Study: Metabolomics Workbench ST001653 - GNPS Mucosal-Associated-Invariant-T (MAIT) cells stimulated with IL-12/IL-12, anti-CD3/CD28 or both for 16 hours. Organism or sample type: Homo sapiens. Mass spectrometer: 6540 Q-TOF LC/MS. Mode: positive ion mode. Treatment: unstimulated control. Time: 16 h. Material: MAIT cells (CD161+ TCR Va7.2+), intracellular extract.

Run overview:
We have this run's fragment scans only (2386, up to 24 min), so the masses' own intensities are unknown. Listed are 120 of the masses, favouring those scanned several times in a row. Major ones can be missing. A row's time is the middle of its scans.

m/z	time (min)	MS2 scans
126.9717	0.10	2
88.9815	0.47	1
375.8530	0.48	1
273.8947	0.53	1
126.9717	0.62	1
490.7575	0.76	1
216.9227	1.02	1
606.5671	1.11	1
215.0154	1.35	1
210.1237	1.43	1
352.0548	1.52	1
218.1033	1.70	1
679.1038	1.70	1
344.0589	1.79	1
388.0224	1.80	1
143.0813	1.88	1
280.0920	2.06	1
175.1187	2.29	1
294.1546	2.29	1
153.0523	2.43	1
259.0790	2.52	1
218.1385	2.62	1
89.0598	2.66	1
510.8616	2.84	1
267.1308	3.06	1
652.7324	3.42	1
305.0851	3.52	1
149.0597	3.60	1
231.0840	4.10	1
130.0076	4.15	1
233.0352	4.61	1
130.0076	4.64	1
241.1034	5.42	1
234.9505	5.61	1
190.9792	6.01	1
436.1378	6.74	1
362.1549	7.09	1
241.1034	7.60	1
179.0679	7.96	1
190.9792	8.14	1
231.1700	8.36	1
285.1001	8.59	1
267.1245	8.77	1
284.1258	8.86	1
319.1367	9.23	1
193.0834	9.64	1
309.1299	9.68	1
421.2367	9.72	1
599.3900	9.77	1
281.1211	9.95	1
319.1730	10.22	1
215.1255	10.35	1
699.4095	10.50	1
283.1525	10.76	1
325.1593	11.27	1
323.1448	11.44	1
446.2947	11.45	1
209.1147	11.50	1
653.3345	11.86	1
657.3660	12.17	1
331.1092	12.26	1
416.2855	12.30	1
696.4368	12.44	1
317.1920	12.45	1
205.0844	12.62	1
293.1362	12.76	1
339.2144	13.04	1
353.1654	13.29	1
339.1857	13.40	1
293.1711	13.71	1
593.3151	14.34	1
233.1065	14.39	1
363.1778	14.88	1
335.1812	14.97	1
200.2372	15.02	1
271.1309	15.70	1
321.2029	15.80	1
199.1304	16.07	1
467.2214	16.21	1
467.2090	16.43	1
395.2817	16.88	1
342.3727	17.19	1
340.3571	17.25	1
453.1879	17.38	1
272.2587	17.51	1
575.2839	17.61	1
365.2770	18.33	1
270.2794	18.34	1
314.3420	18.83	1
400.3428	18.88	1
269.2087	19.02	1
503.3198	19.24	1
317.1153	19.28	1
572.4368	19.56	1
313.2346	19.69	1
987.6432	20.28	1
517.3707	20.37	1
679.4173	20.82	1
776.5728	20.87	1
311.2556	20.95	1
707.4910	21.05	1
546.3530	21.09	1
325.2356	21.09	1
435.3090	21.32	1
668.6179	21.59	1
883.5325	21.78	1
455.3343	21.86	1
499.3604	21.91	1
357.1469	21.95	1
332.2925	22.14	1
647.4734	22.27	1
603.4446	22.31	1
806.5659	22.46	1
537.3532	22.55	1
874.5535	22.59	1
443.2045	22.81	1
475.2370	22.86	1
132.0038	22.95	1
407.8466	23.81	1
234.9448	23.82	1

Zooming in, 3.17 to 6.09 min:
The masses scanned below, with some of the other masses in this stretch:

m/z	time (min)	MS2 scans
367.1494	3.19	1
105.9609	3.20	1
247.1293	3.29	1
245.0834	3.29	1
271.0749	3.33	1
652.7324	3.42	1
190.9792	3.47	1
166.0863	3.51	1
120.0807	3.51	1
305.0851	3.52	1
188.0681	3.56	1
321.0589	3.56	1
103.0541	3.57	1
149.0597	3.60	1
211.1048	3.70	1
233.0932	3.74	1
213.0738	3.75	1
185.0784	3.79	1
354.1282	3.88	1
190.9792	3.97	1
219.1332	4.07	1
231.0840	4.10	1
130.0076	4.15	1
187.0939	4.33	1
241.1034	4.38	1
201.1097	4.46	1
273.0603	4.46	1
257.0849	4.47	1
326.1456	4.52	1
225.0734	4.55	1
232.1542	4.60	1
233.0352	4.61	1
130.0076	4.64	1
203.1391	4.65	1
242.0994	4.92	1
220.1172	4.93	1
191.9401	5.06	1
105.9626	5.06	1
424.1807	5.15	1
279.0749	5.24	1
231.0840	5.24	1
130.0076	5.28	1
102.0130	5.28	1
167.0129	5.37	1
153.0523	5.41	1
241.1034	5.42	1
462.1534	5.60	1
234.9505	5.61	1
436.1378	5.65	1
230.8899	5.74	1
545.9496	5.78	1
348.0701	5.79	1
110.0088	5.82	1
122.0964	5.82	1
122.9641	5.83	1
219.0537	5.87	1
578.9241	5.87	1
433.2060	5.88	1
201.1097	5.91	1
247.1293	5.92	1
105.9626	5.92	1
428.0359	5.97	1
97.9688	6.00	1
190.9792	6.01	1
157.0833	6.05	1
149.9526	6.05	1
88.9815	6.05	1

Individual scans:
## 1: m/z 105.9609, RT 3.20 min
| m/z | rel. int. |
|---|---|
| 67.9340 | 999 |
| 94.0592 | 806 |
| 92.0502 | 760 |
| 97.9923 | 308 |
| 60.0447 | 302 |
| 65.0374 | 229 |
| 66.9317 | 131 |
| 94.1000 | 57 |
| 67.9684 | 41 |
Formula: undetermined. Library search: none.

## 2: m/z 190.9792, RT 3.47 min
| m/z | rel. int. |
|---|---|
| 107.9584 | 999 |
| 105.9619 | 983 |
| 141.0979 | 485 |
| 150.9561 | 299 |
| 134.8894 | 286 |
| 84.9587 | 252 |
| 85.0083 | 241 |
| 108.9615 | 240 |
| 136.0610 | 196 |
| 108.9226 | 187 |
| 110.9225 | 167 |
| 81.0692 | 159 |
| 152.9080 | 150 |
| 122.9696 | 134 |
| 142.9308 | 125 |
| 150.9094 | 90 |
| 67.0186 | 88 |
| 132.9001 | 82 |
Formula: undetermined. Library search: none.

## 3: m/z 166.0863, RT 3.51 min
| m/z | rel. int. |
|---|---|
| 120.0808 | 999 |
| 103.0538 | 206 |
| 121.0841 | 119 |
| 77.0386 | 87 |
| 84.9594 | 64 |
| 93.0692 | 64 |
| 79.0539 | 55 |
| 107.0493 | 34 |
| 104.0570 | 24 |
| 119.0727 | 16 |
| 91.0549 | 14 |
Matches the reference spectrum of Phenylalanine. Formula C9H11NO2, ion [M+H]+, structure NC(Cc1ccccc1)C(=O)O. Compound class: Organic acids and derivatives / Carboxylic acids and derivatives.
Assigned peaks:
  77.0386 = C6H5+ phenyl
  79.0539 = C6H7+ (piece *c1ccccc1)
  91.0549 = C7H7+ benzyl/tropylium
  93.0692 = C7H9+ (piece *Cc1ccccc1)
  103.0538 = C8H7+
  107.0493 = C7H7O+
  120.0808 = C8H10N+ phenylalanine immonium

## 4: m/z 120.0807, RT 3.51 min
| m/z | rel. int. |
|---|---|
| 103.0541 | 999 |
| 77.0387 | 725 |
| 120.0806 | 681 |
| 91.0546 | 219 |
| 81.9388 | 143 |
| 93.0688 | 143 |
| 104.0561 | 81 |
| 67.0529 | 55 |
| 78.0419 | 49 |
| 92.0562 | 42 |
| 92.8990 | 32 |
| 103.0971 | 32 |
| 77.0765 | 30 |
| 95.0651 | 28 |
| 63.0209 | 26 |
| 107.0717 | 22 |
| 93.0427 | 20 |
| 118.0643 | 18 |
Composition C8H10N+; not identified further. May be an in-source fragment. Estimated probability 1.00.
Assigned peaks:
  77.0387 = C6H5+
  91.0546 = C7H7+
  103.0541 = C8H7+
  120.0806 = precursor

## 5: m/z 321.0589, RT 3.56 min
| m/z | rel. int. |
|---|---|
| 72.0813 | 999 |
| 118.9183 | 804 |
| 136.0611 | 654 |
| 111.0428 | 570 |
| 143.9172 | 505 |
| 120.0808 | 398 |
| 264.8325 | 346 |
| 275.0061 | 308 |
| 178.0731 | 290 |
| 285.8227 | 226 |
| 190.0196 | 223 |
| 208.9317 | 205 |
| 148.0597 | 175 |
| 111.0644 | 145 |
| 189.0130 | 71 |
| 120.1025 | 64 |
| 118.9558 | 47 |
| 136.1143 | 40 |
Small ions: 120.1025 C5H14NO2+, 120.0808 C8H10N+, 72.0813 C4H10N+. Possible markers: 120.0808 (phenylalanine immonium). Formula: undetermined. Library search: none.

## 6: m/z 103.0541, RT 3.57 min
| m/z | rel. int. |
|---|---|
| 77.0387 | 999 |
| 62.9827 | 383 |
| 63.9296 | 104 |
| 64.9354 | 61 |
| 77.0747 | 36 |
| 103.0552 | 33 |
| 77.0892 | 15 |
Composition C8H7+; not identified further. Estimated probability 0.98.
Assigned peaks:
  77.0387 = C6H5+
  103.0552 = precursor

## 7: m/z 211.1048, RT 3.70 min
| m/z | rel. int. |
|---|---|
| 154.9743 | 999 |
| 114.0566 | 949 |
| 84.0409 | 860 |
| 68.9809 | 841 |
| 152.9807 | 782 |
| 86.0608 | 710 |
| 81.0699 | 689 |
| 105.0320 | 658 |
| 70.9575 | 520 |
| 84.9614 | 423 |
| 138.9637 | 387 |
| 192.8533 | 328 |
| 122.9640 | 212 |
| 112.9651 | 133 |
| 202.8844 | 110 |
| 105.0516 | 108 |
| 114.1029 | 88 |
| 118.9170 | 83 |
Small ions: 86.0608 C4H8NO+, 81.0699 C6H9+. Formula: undetermined. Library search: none.

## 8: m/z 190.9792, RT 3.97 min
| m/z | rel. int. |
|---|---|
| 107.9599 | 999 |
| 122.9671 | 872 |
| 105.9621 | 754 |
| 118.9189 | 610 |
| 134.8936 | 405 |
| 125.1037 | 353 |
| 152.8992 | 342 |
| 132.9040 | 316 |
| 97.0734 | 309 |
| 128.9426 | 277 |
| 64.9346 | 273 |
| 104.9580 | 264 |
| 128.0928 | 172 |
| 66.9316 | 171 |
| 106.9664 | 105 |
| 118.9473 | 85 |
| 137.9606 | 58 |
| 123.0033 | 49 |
Reads as inorganic or metal-containing ion. Estimated probability 0.65.

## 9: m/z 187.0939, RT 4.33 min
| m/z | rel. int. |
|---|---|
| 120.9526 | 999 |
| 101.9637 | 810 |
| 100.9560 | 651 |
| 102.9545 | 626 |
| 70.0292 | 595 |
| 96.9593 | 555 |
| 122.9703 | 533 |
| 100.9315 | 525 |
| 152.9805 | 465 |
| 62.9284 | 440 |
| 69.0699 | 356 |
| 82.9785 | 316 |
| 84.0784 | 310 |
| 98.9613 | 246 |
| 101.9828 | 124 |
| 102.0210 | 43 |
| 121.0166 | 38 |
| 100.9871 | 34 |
Formula: undetermined. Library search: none.

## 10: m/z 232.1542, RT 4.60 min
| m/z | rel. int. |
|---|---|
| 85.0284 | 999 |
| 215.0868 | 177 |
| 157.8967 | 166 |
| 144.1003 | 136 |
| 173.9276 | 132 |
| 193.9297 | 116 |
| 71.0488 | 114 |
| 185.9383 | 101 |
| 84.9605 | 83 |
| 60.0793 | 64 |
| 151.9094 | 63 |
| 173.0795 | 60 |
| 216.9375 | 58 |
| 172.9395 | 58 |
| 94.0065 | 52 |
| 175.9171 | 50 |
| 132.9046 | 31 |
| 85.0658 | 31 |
Lipid: CAR 4:0 (C11H21NO4, [M+H]+).
Assigned peaks:
  71.0488 = C4H7O+
  85.0284 = C4H5O2+

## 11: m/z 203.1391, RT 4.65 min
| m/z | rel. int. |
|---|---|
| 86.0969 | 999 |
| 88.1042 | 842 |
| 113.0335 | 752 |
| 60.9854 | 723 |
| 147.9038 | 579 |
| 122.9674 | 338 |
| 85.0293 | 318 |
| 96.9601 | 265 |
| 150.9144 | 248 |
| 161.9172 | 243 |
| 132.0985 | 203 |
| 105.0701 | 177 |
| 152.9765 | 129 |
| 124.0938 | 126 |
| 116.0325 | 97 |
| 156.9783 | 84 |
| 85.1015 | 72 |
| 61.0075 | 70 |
Tentative composition C9H19N2O3+. Some main peaks are unassigned, so the spectrum may be mixed.

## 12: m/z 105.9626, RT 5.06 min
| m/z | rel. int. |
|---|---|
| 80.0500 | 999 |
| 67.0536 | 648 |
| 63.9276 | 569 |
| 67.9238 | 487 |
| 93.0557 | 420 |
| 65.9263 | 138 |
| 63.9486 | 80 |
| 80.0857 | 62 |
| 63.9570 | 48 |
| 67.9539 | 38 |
Formula: undetermined. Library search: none.

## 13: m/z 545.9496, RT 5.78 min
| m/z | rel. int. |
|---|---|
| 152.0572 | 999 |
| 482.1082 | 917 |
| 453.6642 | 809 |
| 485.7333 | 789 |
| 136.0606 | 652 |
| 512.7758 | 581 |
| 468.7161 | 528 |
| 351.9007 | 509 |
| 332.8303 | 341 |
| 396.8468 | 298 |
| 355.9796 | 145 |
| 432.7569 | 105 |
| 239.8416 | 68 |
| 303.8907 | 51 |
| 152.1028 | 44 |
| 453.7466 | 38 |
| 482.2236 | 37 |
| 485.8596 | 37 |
Reads as inorganic or metal-containing ion. Estimated probability 0.65.

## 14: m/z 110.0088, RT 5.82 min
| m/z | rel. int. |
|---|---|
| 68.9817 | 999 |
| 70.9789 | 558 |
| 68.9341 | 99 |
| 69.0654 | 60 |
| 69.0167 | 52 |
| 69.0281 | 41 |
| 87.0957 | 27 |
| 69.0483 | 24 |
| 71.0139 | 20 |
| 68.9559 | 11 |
Reads as inorganic or metal-containing ion. Estimated probability 0.80.

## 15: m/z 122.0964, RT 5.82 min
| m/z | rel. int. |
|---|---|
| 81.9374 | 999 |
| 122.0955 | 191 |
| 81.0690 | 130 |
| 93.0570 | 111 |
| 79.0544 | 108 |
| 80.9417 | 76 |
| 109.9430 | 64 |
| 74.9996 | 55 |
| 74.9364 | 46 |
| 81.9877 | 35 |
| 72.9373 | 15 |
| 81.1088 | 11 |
C8H12N+; most likely C8H11N as [M+H]+. No structure assigned. Some main peaks are unassigned, so the spectrum may be mixed.

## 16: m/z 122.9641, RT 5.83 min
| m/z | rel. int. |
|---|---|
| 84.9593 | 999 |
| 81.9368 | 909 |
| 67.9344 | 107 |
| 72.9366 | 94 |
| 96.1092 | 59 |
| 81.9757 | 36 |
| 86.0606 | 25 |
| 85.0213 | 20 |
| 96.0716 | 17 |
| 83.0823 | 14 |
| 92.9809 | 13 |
Reads as inorganic or metal-containing ion. Estimated probability 0.80.

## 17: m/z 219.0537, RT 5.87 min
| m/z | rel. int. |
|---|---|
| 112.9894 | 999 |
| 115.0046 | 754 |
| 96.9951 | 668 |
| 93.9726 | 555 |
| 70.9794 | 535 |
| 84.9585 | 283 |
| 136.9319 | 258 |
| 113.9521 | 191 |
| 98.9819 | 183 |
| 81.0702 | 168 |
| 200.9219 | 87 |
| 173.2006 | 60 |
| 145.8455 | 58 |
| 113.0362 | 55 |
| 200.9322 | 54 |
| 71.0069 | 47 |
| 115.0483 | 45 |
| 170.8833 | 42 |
Small ions: 81.0702 C6H9+. Formula: undetermined. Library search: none.

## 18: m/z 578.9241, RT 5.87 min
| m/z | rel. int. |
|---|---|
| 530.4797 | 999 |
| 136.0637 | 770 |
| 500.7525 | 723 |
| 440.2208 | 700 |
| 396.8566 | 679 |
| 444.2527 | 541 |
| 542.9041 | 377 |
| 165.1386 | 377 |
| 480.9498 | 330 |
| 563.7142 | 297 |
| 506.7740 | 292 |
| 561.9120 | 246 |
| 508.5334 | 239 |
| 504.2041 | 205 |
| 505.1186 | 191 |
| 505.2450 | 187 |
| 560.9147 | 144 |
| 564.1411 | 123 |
Neutral losses: H2O to 560.9147, 2 H2O to 542.9041, H3PO4 to 480.9498. Small ions: 165.1386 C10H17N2+. Formula: undetermined. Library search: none.

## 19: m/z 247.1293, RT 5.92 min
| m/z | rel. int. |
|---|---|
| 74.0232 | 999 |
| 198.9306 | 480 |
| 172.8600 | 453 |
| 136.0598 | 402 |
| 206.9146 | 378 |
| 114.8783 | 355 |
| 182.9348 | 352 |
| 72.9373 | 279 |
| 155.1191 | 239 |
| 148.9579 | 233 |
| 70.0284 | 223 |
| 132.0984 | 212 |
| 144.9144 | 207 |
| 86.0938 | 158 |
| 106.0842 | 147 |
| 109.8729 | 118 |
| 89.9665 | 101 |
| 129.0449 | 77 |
Small ions: 74.0232 C2H4NO2+, 70.0284 C3H4NO+. Formula: undetermined. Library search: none.

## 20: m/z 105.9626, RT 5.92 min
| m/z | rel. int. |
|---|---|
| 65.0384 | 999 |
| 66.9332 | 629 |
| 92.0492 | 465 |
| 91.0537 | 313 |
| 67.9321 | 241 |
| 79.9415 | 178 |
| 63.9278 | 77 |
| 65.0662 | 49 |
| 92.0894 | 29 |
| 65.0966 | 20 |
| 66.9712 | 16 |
Formula: undetermined. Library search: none.

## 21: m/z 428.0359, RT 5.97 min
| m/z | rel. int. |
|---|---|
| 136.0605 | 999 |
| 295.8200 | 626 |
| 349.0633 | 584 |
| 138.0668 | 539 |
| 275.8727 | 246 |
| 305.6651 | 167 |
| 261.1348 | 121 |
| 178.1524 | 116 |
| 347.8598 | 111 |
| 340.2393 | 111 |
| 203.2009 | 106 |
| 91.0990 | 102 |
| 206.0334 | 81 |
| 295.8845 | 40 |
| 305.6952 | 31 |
[M+H]+ of C10H15N5O10P2; a weak lead is Adenosine 3',5'-diphosphate, Nc1ncnc2c1ncn2C1OC(COP(=O)(O)O)C(OP(=O)(O)O)C1O or something close to it.

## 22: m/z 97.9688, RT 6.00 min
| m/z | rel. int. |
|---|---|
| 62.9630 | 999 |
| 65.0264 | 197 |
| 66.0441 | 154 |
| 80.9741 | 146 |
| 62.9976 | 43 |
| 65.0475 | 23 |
Reads as inorganic or metal-containing ion. This scan alone may not settle the call. Estimated probability 0.78.

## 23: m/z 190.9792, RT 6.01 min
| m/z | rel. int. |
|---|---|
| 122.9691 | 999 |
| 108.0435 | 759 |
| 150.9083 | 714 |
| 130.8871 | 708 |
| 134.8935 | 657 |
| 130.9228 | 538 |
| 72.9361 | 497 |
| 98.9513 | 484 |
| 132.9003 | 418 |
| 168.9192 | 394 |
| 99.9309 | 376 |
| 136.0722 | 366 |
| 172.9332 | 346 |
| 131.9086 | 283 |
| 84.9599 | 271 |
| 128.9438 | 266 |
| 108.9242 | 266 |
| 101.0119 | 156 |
Reads as inorganic or metal-containing ion. Estimated probability 0.65.

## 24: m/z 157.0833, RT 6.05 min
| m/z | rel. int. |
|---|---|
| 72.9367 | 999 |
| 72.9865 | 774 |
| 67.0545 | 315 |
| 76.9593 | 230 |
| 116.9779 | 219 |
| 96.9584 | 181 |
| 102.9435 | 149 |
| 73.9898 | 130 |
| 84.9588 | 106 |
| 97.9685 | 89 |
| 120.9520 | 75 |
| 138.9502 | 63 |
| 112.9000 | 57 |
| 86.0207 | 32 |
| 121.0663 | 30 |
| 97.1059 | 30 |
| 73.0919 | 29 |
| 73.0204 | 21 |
Reads as inorganic or metal-containing ion. Estimated probability 0.80.

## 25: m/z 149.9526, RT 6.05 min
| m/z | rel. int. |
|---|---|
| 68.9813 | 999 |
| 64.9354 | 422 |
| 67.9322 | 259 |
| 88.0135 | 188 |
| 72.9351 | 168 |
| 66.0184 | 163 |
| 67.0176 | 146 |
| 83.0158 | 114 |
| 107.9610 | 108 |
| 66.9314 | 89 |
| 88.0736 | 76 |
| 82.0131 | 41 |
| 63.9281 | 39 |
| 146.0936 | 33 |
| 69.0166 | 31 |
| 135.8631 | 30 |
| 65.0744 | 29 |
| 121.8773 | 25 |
Reads as inorganic or metal-containing ion. Estimated probability 0.65.

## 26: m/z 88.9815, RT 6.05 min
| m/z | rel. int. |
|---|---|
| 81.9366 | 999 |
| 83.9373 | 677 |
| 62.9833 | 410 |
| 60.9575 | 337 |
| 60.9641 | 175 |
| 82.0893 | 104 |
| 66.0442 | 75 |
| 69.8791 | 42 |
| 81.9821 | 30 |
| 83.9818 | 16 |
Reads as inorganic or metal-containing ion. Estimated probability 0.80.

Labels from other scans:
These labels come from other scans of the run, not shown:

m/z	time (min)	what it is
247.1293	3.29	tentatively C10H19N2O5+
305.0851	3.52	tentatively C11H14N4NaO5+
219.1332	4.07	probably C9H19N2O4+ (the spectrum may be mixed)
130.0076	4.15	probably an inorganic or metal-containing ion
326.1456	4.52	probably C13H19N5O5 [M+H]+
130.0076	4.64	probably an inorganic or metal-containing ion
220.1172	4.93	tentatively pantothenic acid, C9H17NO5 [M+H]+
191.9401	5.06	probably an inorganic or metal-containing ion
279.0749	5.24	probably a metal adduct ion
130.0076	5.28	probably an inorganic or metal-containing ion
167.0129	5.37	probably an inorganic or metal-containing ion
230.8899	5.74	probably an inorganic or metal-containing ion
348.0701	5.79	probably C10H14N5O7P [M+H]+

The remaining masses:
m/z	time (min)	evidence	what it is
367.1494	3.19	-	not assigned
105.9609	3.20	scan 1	not assigned
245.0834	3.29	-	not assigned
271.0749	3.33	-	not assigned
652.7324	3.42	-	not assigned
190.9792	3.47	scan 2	not assigned
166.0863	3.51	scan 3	putatively Phenylalanine, C9H11NO2 [M+H]+
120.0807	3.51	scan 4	C8H10N+
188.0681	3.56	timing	probably [M+Na]+ of the molecule that gives 166.0863 (putatively Phenylalanine)
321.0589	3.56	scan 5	not assigned
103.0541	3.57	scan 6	C8H7+
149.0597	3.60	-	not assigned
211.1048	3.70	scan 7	not assigned
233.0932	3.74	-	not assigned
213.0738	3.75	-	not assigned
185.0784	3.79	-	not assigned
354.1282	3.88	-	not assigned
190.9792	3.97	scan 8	probably an inorganic or metal-containing ion
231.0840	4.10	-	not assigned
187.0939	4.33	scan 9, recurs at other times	not assigned (perhaps background, or a peak's tail)
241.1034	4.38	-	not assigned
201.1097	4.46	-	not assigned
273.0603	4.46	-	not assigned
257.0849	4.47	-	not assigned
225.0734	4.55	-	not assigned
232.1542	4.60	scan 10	CAR 4:0, C11H21NO4 [M+H]+
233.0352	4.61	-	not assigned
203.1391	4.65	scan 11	tentatively C9H19N2O3+ (the spectrum may be mixed)
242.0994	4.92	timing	probably [M+Na]+ of the molecule that gives 220.1172 (tentatively pantothenic acid)
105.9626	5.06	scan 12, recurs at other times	not assigned (perhaps background, or a peak's tail)
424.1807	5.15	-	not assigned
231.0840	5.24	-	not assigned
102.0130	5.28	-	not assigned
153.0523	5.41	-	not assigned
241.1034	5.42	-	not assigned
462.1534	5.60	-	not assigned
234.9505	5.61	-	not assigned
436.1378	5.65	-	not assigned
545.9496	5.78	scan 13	probably an inorganic or metal-containing ion
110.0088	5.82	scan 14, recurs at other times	probably an inorganic or metal-containing ion (perhaps background, or a peak's tail)
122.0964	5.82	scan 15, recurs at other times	probably C8H11N [M+H]+ (the spectrum may be mixed) (perhaps background, or a peak's tail)
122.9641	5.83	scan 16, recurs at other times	probably an inorganic or metal-containing ion (perhaps background, or a peak's tail)
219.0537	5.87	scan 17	not assigned
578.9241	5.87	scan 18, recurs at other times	not assigned (perhaps background, or a peak's tail)
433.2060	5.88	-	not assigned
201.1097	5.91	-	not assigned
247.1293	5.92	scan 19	not assigned
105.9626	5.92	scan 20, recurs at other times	not assigned (perhaps background, or a peak's tail)
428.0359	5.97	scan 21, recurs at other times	tentatively Adenosine 3',5'-diphosphate or an isomer, C10H15N5O10P2 [M+H]+ (perhaps background, or a peak's tail)
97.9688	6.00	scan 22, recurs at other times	probably an inorganic or metal-containing ion (perhaps background, or a peak's tail)
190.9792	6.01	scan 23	probably an inorganic or metal-containing ion
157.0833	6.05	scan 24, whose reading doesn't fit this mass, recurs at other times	not assigned (perhaps background, or a peak's tail)
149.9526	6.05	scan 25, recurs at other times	probably an inorganic or metal-containing ion (perhaps background, or a peak's tail)
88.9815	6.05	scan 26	probably an inorganic or metal-containing ion

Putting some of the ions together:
- At 3.51 min, 2 masses probably come from one molecule, putatively Phenylalanine (C9H11NO2): 166.0863 [M+H]+ and 188.0681 [M+Na]+.
- At 4.93 min, 2 masses probably come from one molecule, tentatively pantothenic acid (C9H17NO5): 220.1172 [M+H]+ and 242.0994 [M+Na]+.